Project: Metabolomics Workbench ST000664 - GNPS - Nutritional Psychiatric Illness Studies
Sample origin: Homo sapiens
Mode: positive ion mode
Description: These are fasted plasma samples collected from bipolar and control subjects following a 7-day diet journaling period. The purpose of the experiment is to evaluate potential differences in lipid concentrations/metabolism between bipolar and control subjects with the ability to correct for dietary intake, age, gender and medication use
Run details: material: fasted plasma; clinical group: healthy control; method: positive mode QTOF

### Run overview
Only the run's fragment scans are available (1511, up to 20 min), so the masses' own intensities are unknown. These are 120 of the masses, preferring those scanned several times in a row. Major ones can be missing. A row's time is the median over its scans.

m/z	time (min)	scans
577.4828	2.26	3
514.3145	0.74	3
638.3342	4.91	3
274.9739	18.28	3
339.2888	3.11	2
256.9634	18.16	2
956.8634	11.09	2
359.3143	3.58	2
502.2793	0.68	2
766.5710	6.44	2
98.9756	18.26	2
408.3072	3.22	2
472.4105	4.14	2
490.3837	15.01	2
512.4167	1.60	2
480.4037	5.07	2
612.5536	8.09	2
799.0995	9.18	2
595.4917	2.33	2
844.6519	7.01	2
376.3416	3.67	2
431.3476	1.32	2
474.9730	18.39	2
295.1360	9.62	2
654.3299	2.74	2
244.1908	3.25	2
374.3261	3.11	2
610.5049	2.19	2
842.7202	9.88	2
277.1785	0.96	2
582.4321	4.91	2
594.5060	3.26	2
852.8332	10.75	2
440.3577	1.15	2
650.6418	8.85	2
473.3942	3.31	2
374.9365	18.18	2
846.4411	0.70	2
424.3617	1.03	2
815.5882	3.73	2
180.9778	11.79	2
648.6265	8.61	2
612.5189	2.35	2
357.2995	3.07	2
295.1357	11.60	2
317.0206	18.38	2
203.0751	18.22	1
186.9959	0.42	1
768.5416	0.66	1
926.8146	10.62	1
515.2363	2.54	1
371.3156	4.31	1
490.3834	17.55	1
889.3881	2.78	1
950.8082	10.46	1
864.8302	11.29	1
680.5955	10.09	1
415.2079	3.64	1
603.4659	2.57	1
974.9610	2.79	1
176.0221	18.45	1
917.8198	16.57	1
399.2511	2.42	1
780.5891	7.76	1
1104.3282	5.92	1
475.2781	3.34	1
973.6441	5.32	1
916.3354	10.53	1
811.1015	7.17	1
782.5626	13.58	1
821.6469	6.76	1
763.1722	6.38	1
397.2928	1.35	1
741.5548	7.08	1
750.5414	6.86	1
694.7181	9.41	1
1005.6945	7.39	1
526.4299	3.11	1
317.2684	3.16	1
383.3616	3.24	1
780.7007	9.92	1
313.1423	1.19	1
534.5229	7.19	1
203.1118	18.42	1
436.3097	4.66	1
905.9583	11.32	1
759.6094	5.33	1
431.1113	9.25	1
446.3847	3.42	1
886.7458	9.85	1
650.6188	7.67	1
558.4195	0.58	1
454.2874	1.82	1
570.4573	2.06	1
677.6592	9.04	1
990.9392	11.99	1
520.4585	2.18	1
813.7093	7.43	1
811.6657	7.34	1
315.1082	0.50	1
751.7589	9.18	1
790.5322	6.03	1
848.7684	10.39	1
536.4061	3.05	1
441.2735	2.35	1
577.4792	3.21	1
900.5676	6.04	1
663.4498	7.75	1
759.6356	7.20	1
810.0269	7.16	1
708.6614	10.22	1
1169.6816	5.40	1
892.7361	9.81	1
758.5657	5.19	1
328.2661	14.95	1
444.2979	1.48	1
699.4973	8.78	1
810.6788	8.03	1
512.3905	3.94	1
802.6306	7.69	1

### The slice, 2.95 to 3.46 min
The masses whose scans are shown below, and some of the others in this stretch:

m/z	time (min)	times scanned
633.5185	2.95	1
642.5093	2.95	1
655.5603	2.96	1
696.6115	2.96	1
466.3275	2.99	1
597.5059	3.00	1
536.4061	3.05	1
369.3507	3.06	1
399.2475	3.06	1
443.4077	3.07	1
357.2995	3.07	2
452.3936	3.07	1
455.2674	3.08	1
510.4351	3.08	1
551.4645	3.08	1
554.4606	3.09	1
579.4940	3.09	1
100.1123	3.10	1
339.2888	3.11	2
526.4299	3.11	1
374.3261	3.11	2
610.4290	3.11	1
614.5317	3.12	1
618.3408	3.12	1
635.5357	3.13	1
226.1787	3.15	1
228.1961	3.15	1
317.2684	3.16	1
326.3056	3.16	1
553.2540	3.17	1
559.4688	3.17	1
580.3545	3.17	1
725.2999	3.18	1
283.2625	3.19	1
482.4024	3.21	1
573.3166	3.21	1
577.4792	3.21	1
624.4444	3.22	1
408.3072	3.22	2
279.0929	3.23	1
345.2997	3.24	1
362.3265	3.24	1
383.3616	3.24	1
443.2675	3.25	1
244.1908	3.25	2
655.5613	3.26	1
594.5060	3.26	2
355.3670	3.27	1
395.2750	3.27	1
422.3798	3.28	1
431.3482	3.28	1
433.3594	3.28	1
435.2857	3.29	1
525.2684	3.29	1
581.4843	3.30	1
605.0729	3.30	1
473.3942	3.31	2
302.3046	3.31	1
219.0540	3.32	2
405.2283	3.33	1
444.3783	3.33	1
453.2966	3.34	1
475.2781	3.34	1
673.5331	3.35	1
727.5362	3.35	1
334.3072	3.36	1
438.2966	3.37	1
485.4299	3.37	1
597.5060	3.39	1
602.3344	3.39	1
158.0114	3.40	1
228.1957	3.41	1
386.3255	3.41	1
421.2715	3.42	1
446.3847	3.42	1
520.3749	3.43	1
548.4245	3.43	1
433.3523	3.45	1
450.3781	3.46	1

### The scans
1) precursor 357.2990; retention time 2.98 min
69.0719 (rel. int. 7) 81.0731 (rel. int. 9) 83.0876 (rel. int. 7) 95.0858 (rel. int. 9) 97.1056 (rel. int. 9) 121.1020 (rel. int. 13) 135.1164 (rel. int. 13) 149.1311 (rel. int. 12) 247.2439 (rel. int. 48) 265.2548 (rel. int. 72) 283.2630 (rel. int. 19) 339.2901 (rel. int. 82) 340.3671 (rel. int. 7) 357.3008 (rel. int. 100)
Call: Composition C21H41O4+; not identified further.
Peaks: 357.3008 precursor; 339.2901 C21H39O3+ (H2O lost); 283.2630 C18H35O2+ (C3H6O2 lost); 265.2548 C18H33O+ (C3H8O3 lost); 247.2439 C18H31+; 135.1164 C10H15+; 121.1020 C9H13+; 95.0858 C7H11+

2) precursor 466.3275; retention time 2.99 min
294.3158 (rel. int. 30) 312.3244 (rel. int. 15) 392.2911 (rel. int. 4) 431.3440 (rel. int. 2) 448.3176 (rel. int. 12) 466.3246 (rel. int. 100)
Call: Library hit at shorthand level: LPE O-18:1 | C23H48NO6P | [M+H]+.
Peaks: 392.2911 C20H43NO4P+ (C3H6O2 lost); 294.3158 C20H40N+ (C3H9O6P lost)

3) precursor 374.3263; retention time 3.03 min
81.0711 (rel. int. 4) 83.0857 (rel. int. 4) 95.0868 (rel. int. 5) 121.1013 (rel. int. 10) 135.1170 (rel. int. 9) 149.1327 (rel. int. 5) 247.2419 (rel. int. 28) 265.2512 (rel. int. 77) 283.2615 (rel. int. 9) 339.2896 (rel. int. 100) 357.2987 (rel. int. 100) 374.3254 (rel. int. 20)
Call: [M+NH4]+ of MG 18:1, C21H40O4.
Peaks: 374.3254 precursor; 357.2987 C21H41O4+ (NH3 lost); 339.2896 C21H39O3+ (H2O + NH3 lost); 247.2419 C18H31+; 149.1327 C11H17+; 135.1170 C10H15+; 121.1013 C9H13+; 95.0868 C7H11+; 83.0857 C6H11+; 81.0711 C6H9+

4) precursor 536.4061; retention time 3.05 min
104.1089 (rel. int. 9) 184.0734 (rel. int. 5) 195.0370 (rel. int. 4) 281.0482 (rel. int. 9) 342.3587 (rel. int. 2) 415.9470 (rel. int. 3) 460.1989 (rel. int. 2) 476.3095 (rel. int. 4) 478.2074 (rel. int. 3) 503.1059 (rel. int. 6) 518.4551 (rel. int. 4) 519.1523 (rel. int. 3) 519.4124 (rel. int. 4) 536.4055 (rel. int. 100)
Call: Best ion formula, uncertain: C28H59NO6P+.

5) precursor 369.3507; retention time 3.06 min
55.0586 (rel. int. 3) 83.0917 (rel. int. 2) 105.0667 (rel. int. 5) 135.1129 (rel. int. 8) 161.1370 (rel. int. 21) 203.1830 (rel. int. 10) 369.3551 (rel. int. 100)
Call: Best ion formula, uncertain: C27H45+. This scan alone may not settle the call.

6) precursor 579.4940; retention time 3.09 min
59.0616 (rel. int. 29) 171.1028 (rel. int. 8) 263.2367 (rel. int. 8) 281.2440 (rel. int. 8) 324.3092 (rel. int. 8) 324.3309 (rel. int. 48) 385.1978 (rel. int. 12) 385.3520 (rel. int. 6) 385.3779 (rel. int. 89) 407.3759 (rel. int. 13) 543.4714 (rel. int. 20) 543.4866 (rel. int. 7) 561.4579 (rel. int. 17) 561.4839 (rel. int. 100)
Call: Best ion formula, uncertain: C36H67O5+. This scan alone may not settle the call.

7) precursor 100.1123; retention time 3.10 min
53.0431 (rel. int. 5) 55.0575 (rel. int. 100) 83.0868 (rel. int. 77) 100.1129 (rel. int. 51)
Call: Composition C6H14N+; not identified further.

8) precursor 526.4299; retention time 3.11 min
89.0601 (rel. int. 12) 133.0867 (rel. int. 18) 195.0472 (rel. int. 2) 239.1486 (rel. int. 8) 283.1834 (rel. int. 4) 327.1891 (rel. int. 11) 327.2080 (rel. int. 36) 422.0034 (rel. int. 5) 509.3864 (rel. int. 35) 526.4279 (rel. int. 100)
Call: Low-mass fragments fit 133.0867 C6H13O3+, 89.0601 C4H9O2+. Often a marker: 133.0867 (polyethylene glycol unit), 89.0601 (polyethylene glycol unit); isomers are possible. No confident formula. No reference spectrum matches.

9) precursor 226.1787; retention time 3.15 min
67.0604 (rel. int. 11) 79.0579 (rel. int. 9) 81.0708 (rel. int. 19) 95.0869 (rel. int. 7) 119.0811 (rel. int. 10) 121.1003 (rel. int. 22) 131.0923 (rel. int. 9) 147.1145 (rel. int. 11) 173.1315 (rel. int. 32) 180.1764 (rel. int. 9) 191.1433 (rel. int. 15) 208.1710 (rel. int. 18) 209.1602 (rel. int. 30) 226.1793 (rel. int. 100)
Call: Composition C13H24NO2+; not identified further. This scan alone may not settle the call.

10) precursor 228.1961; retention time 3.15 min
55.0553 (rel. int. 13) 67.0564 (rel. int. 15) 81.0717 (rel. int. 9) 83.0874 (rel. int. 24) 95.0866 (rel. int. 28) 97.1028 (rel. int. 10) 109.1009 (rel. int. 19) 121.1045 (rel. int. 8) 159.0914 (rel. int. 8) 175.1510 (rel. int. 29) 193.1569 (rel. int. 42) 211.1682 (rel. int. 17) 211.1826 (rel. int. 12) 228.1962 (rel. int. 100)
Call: Composition C13H26NO2+; not identified further. This scan alone may not settle the call.

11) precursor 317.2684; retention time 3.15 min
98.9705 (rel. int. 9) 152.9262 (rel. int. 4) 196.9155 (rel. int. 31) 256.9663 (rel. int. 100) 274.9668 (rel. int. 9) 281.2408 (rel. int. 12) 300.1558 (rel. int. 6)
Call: Likely formula C18H36O4 ([M+H]+, ion C18H37O4+). Much of the strong signal is not assigned to this ion.

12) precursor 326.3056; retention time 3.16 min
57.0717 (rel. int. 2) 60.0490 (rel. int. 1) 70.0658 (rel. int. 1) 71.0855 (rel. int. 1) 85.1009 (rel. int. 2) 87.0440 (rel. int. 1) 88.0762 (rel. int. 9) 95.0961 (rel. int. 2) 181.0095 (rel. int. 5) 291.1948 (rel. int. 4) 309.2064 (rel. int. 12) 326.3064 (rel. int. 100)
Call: Likely formula C20H39NO2 ([M+H]+, ion C20H40NO2+).

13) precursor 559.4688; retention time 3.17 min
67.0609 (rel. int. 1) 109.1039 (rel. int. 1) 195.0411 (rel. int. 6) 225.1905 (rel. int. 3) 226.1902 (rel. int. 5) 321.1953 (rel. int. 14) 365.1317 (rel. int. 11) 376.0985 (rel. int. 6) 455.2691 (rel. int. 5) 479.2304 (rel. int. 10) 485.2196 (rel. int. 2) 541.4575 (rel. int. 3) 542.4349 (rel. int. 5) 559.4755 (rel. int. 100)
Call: Best ion formula, uncertain: C36H63O4+. This scan alone may not settle the call.

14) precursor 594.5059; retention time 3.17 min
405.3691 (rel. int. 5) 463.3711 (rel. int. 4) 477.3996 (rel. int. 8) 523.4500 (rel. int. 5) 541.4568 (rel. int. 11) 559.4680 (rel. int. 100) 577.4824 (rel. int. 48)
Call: Best ion formula, uncertain: C36H68NO5+. Another ion of the same compound would help confirm this.

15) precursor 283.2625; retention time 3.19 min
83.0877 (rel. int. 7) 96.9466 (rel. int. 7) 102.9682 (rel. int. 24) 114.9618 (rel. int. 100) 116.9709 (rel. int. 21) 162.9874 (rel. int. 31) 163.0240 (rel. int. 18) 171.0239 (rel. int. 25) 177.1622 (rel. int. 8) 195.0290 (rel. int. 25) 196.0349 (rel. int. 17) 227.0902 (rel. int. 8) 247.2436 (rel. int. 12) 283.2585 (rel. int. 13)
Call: Best ion formula, uncertain: C18H35O2+. This scan alone may not settle the call. Much of the strong signal is not assigned to this ion.

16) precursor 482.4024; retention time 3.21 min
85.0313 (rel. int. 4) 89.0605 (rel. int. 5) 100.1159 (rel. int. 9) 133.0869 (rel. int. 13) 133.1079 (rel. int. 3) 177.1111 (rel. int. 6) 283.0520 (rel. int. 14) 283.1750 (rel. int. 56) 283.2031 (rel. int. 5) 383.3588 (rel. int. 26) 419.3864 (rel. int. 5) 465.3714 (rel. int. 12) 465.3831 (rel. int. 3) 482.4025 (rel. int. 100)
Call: Likely formula C25H52O7 ([M+NH4]+, ion C25H56NO7+). This scan alone may not settle the call.
Peaks: 482.4025 precursor; 283.1750 C12H27O7+ (C13H29N lost)
Possible structures for C25H52O7 [M+NH4]+ (probability): CCCCCCCCCCCCCOCCOCCOCCOCCOCCOCCO, p=16%; CCCCCCCCCCCC(C)OCCOCCOCCOCCOCCOCCO (in silico), p=4%; none of these, p=80%

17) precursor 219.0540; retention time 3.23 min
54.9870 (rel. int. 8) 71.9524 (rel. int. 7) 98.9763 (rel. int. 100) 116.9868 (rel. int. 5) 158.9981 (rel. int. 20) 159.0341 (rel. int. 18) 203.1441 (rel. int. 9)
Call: Reads as metal adduct ion.

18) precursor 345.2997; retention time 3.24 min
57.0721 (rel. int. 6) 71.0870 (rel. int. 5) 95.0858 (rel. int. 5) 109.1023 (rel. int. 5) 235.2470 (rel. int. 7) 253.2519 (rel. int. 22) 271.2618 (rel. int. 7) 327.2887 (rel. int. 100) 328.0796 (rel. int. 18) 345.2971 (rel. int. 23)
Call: A weak lead: MG 17:0, C20H40O4, [M+H]+.
Peaks: 345.2971 precursor; 327.2887 C20H39O3+ (H2O lost); 253.2519 C17H33O+ (C3H8O3 lost); 109.1023 C8H13+; 95.0858 C7H11+

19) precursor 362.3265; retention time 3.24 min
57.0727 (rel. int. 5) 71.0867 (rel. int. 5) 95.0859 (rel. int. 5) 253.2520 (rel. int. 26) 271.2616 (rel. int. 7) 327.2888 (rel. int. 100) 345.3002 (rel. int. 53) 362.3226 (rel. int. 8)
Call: Comes out with scan 18, and the two masses fit one molecule, C20H40O4, as [M+H]+ there and [M+NH4]+ here. Likely the lipid MG 17:0 (C20H40O4, [M+NH4]+).
Peaks: 345.3002 C20H41O4+ (NH3 lost); 327.2888 C20H39O3+ (H2O + NH3 lost); 253.2520 C17H33O+; 95.0859 C7H11+; 71.0867 C5H11+

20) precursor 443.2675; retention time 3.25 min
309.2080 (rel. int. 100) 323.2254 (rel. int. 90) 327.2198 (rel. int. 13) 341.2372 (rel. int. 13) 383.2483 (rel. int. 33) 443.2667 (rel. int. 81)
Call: Losses from the precursor: C2H4O2 to 383.2483. Ranked ion formulas (unconfirmed): C29H35N2O2+, score 0.45. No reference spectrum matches.

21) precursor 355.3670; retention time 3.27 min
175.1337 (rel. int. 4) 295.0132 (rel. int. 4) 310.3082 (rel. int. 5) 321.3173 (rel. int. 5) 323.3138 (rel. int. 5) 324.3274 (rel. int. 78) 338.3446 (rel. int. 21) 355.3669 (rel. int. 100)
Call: Losses from the precursor: CH5N to 324.3274. Ranked ion formulas (unconfirmed): C22H47N2O+, score 0.56. Top candidate: [M+H]+ of C22H46N2O. If C22H47N2O+: assigned product ions: 338.3446 C22H44NO+, 324.3274 C21H42NO+. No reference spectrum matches.

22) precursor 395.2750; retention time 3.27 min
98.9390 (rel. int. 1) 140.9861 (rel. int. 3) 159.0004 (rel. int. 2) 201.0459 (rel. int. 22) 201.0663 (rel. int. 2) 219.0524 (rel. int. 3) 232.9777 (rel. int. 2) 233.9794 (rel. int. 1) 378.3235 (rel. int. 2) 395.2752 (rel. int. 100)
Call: Best ion formula, uncertain: C21H40NaO5+. Another ion of the same compound would help confirm this.

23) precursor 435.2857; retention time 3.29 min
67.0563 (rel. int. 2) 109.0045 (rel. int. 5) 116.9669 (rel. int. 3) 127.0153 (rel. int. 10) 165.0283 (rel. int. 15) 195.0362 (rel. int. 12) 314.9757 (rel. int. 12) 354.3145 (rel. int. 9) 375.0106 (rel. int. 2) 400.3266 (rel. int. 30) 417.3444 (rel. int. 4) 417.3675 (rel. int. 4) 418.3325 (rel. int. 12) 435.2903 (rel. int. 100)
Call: Best ion formula, uncertain: C22H44O6P+. Another ion of the same compound would help confirm this.

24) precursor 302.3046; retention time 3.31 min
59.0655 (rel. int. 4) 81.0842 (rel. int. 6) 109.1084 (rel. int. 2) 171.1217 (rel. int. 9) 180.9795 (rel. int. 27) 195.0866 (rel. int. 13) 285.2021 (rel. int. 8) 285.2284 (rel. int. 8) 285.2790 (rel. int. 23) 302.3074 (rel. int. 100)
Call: Composition C18H40NO2+; not identified further.

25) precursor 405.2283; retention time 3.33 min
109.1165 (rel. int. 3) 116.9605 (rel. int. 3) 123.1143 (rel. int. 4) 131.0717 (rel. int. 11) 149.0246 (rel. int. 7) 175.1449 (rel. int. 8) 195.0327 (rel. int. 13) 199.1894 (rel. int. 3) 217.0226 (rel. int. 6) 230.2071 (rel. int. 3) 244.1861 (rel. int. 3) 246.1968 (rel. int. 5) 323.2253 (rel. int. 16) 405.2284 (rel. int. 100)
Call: No confident formula. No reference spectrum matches.

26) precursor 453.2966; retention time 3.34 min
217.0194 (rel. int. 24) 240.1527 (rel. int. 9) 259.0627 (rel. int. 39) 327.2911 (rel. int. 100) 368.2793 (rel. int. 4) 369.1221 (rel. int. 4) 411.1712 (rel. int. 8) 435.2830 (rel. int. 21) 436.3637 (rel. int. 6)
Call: Likely formula C22H45O7P ([M+H]+, ion C22H46O7P+). This scan alone may not settle the call.
Peaks: 327.2911 C20H39O3+ (C2H7O4P lost)
Possible structures for C22H45O7P [M+H]+ (probability): CCCCCCCCCCCCCCCCC(=O)OCC(O)COP(=O)(OC)OC (in silico), p=11%; none of these, p=89%

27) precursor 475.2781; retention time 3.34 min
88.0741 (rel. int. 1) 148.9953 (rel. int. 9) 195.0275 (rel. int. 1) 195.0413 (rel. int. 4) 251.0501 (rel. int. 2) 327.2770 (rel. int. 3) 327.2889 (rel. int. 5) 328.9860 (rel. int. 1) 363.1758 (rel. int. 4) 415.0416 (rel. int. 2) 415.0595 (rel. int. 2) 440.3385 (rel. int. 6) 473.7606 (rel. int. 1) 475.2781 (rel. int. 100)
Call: Comes out with scan 26, and the two masses fit one molecule, C22H45O7P, as [M+H]+ there and [M+Na]+ here. So this ion is probably C22H45NaO7P+.

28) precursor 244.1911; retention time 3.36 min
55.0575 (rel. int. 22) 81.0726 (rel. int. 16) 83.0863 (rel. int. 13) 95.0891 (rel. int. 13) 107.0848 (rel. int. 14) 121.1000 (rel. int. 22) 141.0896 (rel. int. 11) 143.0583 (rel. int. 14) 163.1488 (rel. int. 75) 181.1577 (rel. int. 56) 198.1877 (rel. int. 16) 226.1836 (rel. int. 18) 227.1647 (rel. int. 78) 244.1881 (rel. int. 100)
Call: Losses from the precursor: NH3 to 227.1647, CH2O2 to 198.1877. Low-mass fragments fit 83.0863 C6H11+. No confident formula. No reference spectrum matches.

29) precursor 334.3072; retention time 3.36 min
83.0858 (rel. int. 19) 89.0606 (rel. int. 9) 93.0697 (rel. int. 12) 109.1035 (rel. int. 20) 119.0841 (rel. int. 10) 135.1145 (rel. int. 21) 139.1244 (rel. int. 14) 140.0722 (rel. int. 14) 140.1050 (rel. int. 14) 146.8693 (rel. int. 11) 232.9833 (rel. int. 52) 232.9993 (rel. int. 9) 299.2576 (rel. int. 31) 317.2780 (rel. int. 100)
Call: Best ion formula, uncertain: C22H40NO+. This scan alone may not settle the call.

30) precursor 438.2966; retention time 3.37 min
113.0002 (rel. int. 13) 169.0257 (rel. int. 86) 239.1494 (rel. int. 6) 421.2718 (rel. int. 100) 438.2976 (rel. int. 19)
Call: Losses from the precursor: NH3 to 421.2718. Ranked ion formulas (unconfirmed): C21H45NO6P+, score 0.80. If C21H45NO6P+: assigned ions: 421.2718 C21H42O6P+, 169.0257 C4H10O5P+, 113.0002 CH6O4P+. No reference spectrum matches.

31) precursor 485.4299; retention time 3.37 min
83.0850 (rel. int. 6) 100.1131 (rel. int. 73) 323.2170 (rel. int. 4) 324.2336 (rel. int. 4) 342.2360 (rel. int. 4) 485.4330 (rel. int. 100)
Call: Best ion formula, uncertain: C28H57N2O4+.
Peaks: 485.4330 precursor; 100.1131 C6H14N+; 83.0850 C6H11+

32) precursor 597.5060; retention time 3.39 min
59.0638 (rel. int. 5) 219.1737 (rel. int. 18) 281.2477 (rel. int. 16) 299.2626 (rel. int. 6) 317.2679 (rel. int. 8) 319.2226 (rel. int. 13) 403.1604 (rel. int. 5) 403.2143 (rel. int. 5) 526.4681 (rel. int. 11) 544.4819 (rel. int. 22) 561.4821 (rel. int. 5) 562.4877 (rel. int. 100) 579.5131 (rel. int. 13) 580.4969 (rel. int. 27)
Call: Best ion formula, uncertain: C36H69O6+. Another ion of the same compound would help confirm this.

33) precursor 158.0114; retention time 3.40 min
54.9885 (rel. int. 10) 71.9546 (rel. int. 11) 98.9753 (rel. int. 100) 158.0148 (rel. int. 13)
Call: Reads as inorganic or metal-containing ion.

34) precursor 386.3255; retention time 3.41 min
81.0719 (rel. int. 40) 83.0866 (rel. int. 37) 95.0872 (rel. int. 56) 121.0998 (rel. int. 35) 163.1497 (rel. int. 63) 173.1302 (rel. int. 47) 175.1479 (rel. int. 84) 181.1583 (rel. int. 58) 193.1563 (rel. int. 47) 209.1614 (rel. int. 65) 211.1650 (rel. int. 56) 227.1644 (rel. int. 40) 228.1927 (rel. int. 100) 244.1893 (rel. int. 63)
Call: Low-mass fragments fit 83.0866 C6H11+. No confident formula. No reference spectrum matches.

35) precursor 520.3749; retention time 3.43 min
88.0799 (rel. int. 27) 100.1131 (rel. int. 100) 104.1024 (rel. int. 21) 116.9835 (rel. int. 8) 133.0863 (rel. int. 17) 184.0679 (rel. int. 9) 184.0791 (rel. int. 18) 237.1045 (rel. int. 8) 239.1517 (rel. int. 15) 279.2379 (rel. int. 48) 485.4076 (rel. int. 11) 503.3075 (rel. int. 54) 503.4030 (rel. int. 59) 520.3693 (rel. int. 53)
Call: Best ion formula, uncertain: C27H55NO6P+.

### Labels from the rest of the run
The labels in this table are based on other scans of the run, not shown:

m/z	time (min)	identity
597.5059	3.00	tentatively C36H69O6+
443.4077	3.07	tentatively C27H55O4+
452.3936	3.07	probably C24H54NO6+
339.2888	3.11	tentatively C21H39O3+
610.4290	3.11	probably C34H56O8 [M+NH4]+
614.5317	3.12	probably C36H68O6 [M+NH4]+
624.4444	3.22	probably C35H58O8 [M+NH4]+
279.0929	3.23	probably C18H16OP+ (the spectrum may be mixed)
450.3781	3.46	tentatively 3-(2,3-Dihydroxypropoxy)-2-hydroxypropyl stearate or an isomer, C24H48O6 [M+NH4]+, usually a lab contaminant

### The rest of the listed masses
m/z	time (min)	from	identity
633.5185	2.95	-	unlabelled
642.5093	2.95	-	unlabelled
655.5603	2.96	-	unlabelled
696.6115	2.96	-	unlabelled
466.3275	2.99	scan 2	putatively LPE O-18:1, C23H48NO6P [M+H]+
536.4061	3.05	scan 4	tentatively C28H59NO6P+
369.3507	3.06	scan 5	tentatively C27H45+
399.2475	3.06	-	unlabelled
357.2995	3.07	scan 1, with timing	probably [M+H]+ of the molecule that gives 374.3261 (MG 18:1)
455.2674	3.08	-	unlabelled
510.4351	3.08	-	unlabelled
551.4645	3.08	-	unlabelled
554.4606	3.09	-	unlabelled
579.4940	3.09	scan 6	tentatively C36H67O5+
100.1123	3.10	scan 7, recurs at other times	probably C6H14N+ (perhaps background, or a peak's tail)
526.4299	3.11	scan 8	unlabelled
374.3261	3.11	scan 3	MG 18:1, C21H40O4 [M+NH4]+
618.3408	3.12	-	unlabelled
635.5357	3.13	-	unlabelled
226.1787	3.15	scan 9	probably C13H24NO2+
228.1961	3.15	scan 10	probably C13H26NO2+
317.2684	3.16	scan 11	probably C18H36O4 [M+H]+ (the spectrum may be mixed)
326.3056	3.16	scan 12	probably C20H39NO2 [M+H]+
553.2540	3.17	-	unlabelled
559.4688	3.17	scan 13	tentatively C36H63O4+
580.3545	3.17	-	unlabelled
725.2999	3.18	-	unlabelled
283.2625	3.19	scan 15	tentatively C18H35O2+ (the spectrum may be mixed)
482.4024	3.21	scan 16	probably C25H52O7 [M+NH4]+
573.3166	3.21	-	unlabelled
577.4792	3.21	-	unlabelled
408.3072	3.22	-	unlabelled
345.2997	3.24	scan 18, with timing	probably [M+H]+ of the molecule that gives 362.3265 (likely MG 17:0)
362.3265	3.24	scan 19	likely MG 17:0, C20H40O4 [M+NH4]+
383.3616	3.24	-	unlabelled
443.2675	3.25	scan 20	unlabelled
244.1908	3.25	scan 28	unlabelled
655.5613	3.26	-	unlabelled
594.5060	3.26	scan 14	tentatively C36H68NO5+
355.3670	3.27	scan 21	unlabelled
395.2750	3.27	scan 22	tentatively C21H40NaO5+
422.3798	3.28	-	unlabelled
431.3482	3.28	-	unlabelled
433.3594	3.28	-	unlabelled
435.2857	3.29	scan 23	tentatively C22H44O6P+
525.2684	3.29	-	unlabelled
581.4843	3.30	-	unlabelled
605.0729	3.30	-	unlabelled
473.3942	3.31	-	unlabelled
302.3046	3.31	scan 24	probably C18H40NO2+
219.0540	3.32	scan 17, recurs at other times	probably a metal adduct ion (perhaps background, or a peak's tail)
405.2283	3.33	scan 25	unlabelled
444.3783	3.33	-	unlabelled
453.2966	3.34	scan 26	probably C22H45O7P [M+H]+
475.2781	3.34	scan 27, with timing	probably [M+Na]+ of the molecule that gives 453.2966 (C22H45O7P)
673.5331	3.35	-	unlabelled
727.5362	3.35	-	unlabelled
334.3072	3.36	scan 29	tentatively C22H40NO+
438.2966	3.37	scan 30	unlabelled
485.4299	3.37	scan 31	tentatively C28H57N2O4+
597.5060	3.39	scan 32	tentatively C36H69O6+
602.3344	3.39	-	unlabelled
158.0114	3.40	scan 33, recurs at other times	probably an inorganic or metal-containing ion (perhaps background, or a peak's tail)
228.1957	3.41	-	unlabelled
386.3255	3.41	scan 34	unlabelled
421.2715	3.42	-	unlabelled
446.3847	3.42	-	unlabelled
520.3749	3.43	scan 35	tentatively C27H55NO6P+
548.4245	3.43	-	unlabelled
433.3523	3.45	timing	probably [M+H]+ of the molecule that gives 450.3781 (C24H48O6), usually a lab contaminant

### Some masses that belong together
- At 3.11 min, 2 masses probably come from one molecule, MG 18:1 (C21H40O4): 374.3261 [M+NH4]+ and 357.2995 [M+H]+.
- At 3.24 min, 2 masses probably come from one molecule, likely MG 17:0 (C20H40O4): 362.3265 [M+NH4]+ and 345.2997 [M+H]+.
- At 3.34 min, 2 masses probably come from one molecule, C22H45O7P: 453.2966 [M+H]+ and 475.2781 [M+Na]+.
- At 3.46 min, 2 masses probably come from one molecule, tentatively 3-(2,3-Dihydroxypropoxy)-2-hydroxypropyl stearate or an isomer (C24H48O6), usually a lab contaminant: 450.3781 [M+NH4]+ and 433.3523 [M+H]+.